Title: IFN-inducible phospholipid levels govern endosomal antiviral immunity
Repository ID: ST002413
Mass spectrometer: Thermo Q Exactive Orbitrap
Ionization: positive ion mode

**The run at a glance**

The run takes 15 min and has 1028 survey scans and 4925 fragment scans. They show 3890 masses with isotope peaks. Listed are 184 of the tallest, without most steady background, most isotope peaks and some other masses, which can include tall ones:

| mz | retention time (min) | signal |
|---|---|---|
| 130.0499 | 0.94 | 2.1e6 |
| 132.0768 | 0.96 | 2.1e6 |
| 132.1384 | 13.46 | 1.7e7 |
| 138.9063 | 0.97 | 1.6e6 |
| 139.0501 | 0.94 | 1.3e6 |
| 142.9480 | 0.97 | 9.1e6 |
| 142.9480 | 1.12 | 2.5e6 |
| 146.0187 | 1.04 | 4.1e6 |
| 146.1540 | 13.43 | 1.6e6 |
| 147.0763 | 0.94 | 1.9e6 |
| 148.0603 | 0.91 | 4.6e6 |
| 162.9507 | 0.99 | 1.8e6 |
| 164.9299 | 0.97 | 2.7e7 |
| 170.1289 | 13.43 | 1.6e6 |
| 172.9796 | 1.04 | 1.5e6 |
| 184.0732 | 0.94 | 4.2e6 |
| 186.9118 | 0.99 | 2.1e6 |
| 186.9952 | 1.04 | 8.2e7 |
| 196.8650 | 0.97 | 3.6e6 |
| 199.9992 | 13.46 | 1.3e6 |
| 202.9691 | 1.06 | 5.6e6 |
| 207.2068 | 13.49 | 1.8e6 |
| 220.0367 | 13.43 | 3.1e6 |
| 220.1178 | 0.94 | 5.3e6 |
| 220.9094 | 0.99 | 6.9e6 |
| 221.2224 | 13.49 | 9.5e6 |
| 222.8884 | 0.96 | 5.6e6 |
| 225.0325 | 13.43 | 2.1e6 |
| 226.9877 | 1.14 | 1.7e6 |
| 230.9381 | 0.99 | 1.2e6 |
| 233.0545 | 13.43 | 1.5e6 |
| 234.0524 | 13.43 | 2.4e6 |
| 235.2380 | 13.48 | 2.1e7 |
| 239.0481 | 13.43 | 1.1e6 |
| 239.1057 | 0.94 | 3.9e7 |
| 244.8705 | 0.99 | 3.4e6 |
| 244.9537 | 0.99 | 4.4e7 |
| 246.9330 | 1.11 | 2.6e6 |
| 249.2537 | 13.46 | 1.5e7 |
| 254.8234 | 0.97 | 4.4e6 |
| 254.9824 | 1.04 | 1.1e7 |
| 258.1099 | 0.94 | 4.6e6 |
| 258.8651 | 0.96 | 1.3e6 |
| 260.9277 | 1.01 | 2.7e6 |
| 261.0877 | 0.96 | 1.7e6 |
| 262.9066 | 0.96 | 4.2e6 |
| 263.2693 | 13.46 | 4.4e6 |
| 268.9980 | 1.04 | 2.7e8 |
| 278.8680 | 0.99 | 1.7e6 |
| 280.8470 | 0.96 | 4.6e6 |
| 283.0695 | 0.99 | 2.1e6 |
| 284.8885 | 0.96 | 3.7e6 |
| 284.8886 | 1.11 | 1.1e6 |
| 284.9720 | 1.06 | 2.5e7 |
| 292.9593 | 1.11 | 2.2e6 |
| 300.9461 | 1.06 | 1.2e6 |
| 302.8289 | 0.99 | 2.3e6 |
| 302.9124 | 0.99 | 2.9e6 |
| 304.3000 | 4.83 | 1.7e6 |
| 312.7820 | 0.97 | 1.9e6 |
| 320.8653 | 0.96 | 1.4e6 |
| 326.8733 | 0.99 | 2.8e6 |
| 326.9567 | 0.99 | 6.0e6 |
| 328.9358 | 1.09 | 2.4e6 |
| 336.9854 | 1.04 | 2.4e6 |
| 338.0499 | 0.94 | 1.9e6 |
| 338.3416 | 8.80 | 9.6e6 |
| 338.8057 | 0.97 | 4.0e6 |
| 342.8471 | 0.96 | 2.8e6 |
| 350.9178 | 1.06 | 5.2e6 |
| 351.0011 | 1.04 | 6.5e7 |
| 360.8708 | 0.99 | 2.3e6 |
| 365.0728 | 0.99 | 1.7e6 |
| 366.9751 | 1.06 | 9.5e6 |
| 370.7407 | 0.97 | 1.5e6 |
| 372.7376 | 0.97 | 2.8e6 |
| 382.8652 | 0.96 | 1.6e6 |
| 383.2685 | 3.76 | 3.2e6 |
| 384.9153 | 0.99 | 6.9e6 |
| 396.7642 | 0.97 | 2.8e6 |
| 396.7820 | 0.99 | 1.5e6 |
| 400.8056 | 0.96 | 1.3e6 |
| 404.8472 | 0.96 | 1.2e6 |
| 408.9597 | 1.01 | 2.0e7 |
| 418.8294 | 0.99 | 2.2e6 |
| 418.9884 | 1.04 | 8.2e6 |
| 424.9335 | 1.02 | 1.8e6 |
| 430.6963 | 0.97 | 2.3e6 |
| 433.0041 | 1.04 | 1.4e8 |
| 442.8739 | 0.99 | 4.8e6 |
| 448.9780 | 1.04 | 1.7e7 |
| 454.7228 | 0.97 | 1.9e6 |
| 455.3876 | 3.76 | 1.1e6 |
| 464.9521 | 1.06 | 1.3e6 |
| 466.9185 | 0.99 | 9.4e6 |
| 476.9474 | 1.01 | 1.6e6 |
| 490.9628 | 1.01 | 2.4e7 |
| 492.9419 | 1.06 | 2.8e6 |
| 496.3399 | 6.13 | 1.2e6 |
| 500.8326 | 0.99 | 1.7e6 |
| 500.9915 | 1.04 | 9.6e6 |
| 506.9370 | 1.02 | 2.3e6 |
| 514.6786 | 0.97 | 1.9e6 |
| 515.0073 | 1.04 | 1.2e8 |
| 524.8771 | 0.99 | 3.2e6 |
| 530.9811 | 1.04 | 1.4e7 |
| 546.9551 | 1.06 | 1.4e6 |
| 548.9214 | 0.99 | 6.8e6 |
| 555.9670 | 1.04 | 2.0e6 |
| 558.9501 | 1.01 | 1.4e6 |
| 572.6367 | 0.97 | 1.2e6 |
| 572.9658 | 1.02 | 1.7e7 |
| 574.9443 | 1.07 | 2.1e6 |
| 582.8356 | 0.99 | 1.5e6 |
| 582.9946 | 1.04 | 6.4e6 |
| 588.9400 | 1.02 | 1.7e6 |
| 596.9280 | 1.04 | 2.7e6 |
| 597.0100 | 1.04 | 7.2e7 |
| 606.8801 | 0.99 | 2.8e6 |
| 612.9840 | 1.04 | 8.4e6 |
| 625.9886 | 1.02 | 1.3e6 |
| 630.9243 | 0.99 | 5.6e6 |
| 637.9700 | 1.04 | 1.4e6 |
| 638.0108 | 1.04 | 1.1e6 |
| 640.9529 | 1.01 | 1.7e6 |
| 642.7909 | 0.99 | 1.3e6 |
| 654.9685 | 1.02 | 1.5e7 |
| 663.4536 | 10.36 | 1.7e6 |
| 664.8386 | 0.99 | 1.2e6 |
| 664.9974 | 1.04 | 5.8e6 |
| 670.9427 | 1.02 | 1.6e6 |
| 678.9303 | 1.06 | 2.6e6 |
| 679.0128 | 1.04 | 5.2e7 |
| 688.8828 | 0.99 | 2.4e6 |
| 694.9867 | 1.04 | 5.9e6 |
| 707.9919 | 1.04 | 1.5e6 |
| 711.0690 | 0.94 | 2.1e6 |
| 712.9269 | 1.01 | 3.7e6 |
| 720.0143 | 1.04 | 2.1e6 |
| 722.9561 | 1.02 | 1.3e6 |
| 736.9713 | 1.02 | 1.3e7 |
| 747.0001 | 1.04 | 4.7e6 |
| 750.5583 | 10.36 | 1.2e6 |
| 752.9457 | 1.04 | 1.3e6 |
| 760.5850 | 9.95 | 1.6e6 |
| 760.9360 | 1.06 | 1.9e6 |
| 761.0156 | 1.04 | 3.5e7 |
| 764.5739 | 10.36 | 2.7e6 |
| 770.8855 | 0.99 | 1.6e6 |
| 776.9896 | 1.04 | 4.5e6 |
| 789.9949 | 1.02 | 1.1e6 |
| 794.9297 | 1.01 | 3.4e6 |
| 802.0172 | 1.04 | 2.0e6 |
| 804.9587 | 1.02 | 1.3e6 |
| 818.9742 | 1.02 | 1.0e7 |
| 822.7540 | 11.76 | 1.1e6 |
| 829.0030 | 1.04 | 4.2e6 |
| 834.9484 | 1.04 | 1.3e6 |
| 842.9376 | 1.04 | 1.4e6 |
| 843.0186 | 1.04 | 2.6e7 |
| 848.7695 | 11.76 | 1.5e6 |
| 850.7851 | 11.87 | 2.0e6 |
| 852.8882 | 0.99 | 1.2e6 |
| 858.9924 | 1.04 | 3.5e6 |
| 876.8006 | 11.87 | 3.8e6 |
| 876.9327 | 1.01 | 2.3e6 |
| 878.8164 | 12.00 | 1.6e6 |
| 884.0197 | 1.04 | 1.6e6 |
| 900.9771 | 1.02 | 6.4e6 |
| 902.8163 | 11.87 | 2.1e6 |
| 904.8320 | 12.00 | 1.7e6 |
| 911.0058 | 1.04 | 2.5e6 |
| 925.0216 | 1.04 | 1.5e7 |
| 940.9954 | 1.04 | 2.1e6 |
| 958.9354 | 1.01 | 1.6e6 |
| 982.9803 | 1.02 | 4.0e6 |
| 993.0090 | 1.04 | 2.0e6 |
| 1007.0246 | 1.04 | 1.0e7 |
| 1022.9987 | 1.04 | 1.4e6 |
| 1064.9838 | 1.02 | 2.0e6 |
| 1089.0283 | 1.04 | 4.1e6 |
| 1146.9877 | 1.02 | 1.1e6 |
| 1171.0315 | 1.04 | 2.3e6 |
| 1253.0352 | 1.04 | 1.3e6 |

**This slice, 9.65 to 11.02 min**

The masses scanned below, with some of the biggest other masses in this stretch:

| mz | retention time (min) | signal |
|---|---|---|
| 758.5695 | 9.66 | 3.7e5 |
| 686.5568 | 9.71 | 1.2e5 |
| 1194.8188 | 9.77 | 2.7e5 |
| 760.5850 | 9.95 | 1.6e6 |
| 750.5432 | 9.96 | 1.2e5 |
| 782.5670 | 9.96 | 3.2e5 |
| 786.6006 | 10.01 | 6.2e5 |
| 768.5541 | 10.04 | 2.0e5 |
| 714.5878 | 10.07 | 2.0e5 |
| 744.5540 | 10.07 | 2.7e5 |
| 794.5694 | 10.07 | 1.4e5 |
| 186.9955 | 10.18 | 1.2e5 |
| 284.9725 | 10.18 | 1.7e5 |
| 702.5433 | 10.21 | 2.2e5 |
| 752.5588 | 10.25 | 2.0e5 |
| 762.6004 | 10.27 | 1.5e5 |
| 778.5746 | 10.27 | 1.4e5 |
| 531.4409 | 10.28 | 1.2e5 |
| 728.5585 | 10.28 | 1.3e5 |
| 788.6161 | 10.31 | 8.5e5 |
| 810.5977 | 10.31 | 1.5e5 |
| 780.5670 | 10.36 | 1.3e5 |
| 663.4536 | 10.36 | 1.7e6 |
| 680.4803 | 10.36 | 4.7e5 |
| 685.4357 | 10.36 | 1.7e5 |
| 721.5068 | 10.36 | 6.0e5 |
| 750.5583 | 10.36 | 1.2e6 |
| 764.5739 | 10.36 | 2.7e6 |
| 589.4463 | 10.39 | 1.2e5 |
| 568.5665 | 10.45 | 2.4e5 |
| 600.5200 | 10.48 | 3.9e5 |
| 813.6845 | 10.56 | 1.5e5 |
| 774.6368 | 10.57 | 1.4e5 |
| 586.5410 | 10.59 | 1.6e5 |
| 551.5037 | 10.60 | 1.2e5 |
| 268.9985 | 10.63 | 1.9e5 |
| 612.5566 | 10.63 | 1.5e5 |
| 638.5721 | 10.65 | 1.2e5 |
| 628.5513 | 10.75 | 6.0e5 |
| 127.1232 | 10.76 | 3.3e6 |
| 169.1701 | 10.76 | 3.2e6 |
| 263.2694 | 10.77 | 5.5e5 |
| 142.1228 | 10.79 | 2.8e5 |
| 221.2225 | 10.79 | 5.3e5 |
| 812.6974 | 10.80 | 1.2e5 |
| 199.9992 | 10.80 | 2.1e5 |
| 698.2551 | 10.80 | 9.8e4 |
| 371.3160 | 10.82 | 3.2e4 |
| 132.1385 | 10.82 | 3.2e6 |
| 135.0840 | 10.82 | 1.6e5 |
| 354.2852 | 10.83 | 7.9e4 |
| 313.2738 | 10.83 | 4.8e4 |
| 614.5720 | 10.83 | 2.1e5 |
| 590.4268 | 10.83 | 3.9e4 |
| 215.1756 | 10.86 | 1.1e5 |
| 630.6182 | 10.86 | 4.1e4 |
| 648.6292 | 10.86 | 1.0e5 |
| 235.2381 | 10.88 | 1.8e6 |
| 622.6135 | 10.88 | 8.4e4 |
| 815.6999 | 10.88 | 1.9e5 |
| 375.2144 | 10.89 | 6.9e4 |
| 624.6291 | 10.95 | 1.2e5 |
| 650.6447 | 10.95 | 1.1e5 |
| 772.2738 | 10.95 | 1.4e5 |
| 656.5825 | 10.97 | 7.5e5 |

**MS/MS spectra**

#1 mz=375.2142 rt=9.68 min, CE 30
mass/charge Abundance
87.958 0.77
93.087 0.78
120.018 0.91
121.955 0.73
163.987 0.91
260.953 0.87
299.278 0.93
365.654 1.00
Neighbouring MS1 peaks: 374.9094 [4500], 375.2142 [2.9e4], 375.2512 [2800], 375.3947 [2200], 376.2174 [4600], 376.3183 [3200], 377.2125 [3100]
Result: Composition C17H36KO6+; not identified further. This ion alone may not settle the call. Much of the strong signal is not assigned to this ion.

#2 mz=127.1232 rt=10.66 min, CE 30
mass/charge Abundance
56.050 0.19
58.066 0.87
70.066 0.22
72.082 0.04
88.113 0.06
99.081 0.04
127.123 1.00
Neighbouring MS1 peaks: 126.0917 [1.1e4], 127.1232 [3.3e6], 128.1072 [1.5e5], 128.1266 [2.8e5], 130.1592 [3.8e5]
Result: Likely formula C7H14N2 ([M+H]+, ion C7H15N2+).
Fragment ions:
- 56.050 C3H6N+ loss of C4H9N
- 58.066 C3H8N+ loss of C4H7N
- 70.066 C4H8N+ loss of C3H7N
- 72.082 C4H10N+ loss of C3H5N
- 88.113 C5H14N+ loss of C2HN
- 127.123 C7H15N2+ (precursor)

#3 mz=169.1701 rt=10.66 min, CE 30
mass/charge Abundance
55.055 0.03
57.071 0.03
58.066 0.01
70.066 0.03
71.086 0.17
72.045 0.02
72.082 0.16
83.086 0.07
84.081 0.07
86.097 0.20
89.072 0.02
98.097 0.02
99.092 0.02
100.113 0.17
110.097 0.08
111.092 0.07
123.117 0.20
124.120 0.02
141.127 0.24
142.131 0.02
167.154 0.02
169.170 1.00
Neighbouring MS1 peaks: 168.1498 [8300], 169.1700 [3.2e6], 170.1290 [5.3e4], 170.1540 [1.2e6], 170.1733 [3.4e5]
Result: Best ion formula, uncertain: C10H21N2+.
Fragment ions:
- 55.055 C4H7+
- 57.071 C4H9+
- 58.066 C3H8N+
- 70.066 C4H8N+ loss of C6H13N
- 71.086 C5H11+ loss of C5H10N2
- 72.082 C4H10N+ loss of C6H11N
- 83.086 C6H11+ loss of C4H10N2
- 84.081 C5H10N+ loss of C5H11N
- 86.097 C5H12N+ loss of C5H9N
- 98.097 C6H12N+ loss of C4H9N
- 99.092 C5H11N2+ loss of C5H10
- 100.113 C6H14N+ loss of C4H7N
- 110.097 C7H12N+ loss of C3H9N
- 111.092 C6H11N2+ loss of C4H10
- 123.117 C9H15+ loss of CH6N2
- 169.170 C10H21N2+ (precursor)

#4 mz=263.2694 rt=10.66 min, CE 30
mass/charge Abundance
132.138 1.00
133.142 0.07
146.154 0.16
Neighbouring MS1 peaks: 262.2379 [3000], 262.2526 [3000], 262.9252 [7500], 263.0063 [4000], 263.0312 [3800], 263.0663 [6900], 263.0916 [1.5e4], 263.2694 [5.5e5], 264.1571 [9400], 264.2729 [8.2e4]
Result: Likely formula C7H17NO ([2M+H]+, ion C14H35N2O2+). This ion alone may not settle the call.
Fragment ions:
- 132.138 C7H18NO+
- 146.154 C8H20NO+

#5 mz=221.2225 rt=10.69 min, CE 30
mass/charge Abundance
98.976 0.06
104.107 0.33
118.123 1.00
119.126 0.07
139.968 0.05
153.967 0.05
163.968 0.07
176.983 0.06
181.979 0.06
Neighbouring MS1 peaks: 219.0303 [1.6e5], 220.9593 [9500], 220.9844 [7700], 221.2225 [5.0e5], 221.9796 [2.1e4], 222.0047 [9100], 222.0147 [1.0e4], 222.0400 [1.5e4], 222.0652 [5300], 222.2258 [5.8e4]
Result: Fragments with one fitting formula: 118.123 C6H16NO+, 104.107 C5H14NO+. No formula scored well. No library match.

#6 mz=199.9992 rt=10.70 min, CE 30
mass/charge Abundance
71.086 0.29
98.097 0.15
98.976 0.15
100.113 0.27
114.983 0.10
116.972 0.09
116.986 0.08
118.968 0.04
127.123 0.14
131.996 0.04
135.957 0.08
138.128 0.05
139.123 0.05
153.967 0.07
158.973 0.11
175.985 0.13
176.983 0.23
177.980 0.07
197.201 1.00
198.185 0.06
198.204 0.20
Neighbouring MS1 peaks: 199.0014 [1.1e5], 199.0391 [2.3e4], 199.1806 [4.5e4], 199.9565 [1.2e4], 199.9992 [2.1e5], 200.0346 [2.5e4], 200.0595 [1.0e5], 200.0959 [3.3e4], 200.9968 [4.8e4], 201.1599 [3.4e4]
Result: No formula scored well. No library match. The spectrum may be mixed.

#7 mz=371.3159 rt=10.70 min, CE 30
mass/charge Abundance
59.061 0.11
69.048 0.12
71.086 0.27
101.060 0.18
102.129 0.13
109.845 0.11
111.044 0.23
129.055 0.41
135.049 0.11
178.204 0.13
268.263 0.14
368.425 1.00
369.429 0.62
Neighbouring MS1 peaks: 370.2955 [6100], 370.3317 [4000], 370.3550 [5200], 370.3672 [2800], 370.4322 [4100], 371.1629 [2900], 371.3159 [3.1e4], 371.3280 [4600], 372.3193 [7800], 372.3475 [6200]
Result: Composition C22H43O4+; not identified further. Much of the strong signal is not assigned to this ion.

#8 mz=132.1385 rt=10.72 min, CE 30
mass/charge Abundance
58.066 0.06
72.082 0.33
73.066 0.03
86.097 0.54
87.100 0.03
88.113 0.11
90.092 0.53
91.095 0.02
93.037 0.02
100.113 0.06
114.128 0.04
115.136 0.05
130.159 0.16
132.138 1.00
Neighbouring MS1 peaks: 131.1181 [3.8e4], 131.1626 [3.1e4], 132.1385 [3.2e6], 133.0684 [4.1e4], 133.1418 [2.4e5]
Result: Likely formula C7H17NO ([M+H]+, ion C7H18NO+).
Fragment ions:
- 58.066 C3H8N+ loss of C4H10O
- 72.082 C4H10N+ loss of C3H8O
- 73.066 C4H9O+ loss of C3H9N
- 86.097 C5H12N+ loss of C2H6O
- 88.113 C5H14N+ loss of C2H4O
- 90.092 C4H12NO+ loss of C3H6
- 100.113 C6H14N+ loss of CH4O
- 114.128 C7H16N+ loss of H2O
- 132.138 C7H18NO+ (precursor)
Structure candidates for C7H17NO [M+H]+, most likely first:
- 0.13 N-methyl-N-propylpropan-1-amine oxide, CCC[N+](C)([O-])CCC (in silico)
- 0.87 none of these

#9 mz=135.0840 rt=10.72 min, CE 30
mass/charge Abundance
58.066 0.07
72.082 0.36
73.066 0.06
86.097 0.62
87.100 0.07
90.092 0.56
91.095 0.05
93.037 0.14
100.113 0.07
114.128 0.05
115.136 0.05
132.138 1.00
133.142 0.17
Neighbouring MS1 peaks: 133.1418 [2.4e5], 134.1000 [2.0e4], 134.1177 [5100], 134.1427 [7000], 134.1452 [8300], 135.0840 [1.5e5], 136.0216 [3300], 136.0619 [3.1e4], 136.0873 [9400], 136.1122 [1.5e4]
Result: Neutral losses: C3H6 to 93.037. No formula scored well. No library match.

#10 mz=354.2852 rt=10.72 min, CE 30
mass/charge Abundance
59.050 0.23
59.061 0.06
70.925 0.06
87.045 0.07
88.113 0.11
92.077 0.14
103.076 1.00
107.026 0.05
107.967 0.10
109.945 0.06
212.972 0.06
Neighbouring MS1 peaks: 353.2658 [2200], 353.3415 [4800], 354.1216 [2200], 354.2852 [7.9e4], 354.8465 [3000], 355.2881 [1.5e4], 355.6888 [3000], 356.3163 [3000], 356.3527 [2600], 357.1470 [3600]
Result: Likely formula C17H36O6 ([M+NH4]+, ion C17H40NO6+). Likely class: Organooxygen compounds. A better scan would help confirm this.
Fragment ions:
- 59.050 C3H7O+
- 87.045 C4H7O2+
- 103.076 C5H11O2+
Structure candidates for C17H36O6 [M+NH4]+, most likely first:
- 0.38 CCCCOCCOCCOCOCCOCCOCCCC
- 0.62 none of these

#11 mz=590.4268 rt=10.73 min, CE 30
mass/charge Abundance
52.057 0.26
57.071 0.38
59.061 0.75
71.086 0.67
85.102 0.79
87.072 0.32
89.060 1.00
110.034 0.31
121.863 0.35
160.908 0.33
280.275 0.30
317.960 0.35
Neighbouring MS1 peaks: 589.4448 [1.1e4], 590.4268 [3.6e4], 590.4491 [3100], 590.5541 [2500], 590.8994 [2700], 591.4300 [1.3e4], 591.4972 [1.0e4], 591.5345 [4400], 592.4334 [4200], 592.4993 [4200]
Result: Best ion formula, uncertain: C31H60NO9+. A better scan would help confirm this.

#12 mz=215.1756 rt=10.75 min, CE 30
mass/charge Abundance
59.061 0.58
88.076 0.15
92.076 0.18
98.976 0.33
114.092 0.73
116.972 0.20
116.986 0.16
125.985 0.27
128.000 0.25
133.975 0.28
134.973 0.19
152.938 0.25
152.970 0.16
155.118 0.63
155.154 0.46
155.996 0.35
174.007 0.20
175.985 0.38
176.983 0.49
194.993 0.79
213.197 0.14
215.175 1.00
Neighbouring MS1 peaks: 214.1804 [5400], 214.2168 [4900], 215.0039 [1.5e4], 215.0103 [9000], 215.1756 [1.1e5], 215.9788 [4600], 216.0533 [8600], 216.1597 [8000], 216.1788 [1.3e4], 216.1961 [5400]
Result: Best ion formula, uncertain: C11H23N2O2+. Much of the strong signal is not assigned to this ion.

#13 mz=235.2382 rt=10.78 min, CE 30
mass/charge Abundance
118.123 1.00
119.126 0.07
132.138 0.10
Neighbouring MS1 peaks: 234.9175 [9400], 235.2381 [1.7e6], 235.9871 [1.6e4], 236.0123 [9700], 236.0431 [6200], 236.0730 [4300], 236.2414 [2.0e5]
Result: Best ion formula, uncertain: C12H31N2O2+. This spectrum alone may not be enough to confirm it.
Fragment ions:
- 118.123 C6H16NO+
- 132.138 C7H18NO+

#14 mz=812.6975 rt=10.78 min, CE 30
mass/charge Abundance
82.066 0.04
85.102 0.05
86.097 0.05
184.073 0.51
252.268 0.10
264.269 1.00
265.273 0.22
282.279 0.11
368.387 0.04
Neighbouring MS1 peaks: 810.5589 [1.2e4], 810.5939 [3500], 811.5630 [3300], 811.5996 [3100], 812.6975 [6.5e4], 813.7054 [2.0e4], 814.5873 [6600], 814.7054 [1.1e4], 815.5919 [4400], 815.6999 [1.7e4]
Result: [M+H]+ of HexCer 18:1;O2/24:0, C48H93NO8 (rule-based lipid annotation).
Fragment ions:
- 82.066 C5H8N+
- 85.102 C6H13+

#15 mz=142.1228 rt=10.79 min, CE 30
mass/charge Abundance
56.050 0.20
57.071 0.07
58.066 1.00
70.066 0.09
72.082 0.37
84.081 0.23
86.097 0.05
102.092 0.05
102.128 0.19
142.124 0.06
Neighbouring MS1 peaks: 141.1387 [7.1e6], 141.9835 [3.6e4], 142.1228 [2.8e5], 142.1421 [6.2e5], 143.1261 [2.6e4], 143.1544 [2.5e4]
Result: Likely formula C8H15NO ([M+H]+, ion C8H16NO+). The spectrum may be mixed.
Fragment ions:
- 56.050 C3H6N+ loss of C5H10O
- 57.071 C4H9+ loss of C4H7NO
- 58.066 C3H8N+ loss of C5H8O
- 70.066 C4H8N+ loss of C4H8O
- 72.082 C4H10N+ loss of C4H6O
- 84.081 C5H10N+ loss of C3H6O
- 86.097 C5H12N+ loss of C3H4O
- 102.092 C5H12NO+ loss of C3H4
- 142.124 C8H16NO+ (precursor)

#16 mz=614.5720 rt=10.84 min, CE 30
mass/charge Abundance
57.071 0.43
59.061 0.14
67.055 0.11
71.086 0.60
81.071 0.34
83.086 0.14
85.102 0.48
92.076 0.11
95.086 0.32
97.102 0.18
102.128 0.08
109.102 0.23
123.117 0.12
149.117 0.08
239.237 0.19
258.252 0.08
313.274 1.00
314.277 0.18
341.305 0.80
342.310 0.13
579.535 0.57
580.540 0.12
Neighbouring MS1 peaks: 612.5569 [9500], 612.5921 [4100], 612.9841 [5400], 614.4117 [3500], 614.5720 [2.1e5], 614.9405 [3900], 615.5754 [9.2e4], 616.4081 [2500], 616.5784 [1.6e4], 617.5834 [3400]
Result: DG 16:0_18:0, C37H72O5, [M+NH4]+; diacylglycerol by its class-specific fragments.
Fragment ions:
- 57.071 C4H9+
- 67.055 C5H7+
- 71.086 C5H11+
- 81.071 C6H9+
- 83.086 C6H11+
- 85.102 C6H13+
- 95.086 C7H11+
- 97.102 C7H13+
- 102.128 C6H16N+
- 109.102 C8H13+
- 123.117 C9H15+
- 239.237 C16H31O+

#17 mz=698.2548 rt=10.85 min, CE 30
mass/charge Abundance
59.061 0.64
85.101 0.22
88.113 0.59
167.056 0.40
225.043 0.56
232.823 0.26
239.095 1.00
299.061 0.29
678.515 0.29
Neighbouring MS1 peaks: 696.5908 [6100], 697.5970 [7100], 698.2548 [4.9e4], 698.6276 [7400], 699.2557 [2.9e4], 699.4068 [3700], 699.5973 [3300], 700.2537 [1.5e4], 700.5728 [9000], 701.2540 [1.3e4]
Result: Fragments with one fitting formula: 88.113 C5H14N+, 85.101 C6H13+. No formula scored well. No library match.

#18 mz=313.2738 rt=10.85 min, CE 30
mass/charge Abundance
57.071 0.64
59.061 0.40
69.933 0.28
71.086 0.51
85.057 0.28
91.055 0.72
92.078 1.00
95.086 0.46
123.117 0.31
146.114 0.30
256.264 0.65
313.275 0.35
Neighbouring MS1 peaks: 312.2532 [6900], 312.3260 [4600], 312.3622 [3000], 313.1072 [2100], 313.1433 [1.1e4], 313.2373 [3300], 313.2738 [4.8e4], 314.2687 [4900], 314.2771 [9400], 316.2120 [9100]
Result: Best ion formula, uncertain: C19H37O3+.

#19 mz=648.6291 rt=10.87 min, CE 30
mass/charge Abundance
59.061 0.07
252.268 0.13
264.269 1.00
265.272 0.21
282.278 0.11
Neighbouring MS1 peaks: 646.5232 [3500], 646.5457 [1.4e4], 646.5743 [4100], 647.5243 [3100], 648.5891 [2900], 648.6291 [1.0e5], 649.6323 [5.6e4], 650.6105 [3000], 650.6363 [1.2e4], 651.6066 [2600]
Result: Composition C42H82NO3+; not identified further.

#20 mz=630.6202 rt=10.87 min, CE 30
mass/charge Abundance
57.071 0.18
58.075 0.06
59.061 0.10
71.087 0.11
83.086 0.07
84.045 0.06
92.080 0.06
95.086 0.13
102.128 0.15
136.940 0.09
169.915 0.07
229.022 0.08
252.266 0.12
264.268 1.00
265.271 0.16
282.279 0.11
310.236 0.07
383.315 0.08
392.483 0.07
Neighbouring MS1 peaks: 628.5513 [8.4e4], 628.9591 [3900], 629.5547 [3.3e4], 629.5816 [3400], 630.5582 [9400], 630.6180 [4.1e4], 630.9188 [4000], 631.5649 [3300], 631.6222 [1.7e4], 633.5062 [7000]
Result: Cer 18:1;O2/24:1, C42H81NO3, [M+H-H2O]+; ceramide by its class-specific fragments.
Fragment ions:
- 57.071 C4H9+
- 71.087 C5H11+
- 83.086 C6H11+
- 84.045 C4H6NO+
- 95.086 C7H11+
- 102.128 C6H16N+

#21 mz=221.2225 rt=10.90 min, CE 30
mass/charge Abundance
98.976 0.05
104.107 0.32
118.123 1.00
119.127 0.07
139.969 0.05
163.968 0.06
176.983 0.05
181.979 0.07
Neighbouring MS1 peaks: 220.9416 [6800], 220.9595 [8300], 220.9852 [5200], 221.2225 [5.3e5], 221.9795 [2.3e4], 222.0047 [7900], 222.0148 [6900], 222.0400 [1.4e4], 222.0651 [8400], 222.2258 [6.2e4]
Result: Fragments with one fitting formula: 118.123 C6H16NO+, 104.107 C5H14NO+. No formula scored well. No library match.

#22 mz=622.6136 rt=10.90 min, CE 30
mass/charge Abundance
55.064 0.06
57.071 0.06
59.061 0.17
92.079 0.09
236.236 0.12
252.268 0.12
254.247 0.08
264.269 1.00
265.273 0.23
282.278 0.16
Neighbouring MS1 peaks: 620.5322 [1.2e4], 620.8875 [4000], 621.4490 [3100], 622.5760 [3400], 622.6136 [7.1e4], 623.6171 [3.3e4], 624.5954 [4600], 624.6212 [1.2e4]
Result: Best ion formula, uncertain: C40H80NO3+. This ion alone may not settle the call.

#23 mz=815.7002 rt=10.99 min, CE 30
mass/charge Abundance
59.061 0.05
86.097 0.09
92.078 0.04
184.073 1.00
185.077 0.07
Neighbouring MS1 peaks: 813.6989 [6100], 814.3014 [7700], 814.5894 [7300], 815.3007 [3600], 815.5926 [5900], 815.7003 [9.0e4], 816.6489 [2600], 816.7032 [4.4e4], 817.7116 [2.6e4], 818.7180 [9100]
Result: SM 42:1;O2, C47H95N2O6P, [M+H]+; sphingomyelin by its class-specific fragments.
Fragment ions:
- 59.061 C2H7N2+
- 86.097 C5H12N+
- 184.073 C5H15NO4P+

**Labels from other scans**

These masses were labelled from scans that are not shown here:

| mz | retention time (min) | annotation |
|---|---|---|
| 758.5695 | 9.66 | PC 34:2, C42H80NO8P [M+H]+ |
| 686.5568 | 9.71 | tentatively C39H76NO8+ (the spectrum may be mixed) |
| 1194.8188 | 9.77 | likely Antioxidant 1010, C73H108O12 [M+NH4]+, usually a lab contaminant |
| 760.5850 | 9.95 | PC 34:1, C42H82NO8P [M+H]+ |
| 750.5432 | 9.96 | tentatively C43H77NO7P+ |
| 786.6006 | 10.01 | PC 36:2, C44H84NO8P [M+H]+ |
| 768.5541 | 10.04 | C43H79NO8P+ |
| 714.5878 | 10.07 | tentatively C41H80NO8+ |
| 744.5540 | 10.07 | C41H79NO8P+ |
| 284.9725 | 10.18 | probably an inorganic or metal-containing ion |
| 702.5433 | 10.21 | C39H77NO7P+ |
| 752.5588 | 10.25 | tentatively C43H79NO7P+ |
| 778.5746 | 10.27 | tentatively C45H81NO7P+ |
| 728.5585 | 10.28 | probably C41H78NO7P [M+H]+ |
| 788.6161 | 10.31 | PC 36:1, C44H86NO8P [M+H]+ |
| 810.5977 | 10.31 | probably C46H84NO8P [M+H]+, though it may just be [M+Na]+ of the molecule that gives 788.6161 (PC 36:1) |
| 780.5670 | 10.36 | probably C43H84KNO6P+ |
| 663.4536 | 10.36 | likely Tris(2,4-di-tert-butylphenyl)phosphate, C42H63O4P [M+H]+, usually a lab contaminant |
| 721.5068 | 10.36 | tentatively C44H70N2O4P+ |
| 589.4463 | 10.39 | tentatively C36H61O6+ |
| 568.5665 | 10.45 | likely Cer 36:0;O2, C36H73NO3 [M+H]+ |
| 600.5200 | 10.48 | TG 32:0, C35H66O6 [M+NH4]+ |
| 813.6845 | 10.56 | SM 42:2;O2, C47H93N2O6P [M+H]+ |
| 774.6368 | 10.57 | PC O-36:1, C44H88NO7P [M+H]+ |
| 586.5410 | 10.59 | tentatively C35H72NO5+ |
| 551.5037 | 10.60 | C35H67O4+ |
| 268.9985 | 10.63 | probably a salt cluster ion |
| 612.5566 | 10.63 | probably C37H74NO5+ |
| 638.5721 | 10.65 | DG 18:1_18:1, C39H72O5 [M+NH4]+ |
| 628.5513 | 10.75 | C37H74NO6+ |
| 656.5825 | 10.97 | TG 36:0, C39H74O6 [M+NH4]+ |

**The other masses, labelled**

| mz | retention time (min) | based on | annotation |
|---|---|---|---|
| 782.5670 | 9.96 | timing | probably [M+Na]+ of the molecule that gives 760.5850 (PC 34:1) |
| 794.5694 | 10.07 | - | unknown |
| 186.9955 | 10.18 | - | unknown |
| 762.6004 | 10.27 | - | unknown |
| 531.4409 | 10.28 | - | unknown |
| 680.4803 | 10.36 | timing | probably [M+NH4]+ of the molecule that gives 663.4536 (likely Tris(2,4-di-tert-butylphenyl)phosphate), usually a lab contaminant |
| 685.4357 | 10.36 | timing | probably [M+Na]+ of the molecule that gives 663.4536 (likely Tris(2,4-di-tert-butylphenyl)phosphate), usually a lab contaminant |
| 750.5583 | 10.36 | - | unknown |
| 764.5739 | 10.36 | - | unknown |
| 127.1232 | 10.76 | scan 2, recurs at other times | probably C7H14N2 [M+H]+ (perhaps background, or a peak's tail) |
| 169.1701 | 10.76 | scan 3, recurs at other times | tentatively C10H21N2+ (perhaps background, or a peak's tail) |
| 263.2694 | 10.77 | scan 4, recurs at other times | probably C7H17NO [2M+H]+ (perhaps background, or a peak's tail) |
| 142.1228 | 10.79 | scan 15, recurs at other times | probably C8H15NO [M+H]+ (the spectrum may be mixed) (perhaps background, or a peak's tail) |
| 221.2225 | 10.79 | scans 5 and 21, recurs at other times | unknown (perhaps background, or a peak's tail) |
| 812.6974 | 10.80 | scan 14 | HexCer 18:1;O2/24:0, C48H93NO8 [M+H]+ |
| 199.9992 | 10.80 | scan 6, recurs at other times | unknown (perhaps background, or a peak's tail) |
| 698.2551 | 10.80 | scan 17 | unknown |
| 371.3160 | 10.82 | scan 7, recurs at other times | probably C22H43O4+ (the spectrum may be mixed) (perhaps background, or a peak's tail) |
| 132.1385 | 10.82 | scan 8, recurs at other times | probably C7H17NO [M+H]+ (perhaps background, or a peak's tail) |
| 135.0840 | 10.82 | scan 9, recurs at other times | unknown (perhaps background, or a peak's tail) |
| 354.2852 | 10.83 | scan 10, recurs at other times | probably C17H36O6 [M+NH4]+ (perhaps background, or a peak's tail) |
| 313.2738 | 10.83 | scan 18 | tentatively C19H37O3+ |
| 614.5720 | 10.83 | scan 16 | DG 16:0_18:0, C37H72O5 [M+NH4]+ |
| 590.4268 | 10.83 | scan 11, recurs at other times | tentatively C31H60NO9+ (perhaps background, or a peak's tail) |
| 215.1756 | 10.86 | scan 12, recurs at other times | tentatively C11H23N2O2+ (the spectrum may be mixed) (perhaps background, or a peak's tail) |
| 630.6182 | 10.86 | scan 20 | Cer 18:1;O2/24:1, C42H81NO3 [M+H-H2O]+ |
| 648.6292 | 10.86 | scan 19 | probably C42H82NO3+ |
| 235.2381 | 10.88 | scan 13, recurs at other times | tentatively C12H31N2O2+ (perhaps background, or a peak's tail) |
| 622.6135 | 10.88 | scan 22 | tentatively C40H80NO3+ |
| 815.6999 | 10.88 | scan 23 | SM 42:1;O2, C47H95N2O6P [M+H]+ |
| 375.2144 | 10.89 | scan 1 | probably C17H36KO6+ (the spectrum may be mixed) |
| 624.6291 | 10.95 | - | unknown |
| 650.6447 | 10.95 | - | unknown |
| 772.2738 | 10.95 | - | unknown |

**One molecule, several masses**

- At 9.95 min, 2 masses probably come from one molecule, PC 34:1 (C42H82NO8P): 760.5850 [M+H]+ and 782.5670 [M+Na]+.
- At 10.36 min, 3 masses probably come from one molecule, likely Tris(2,4-di-tert-butylphenyl)phosphate (C42H63O4P), usually a lab contaminant: 663.4536 [M+H]+, 685.4357 [M+Na]+ and 680.4803 [M+NH4]+.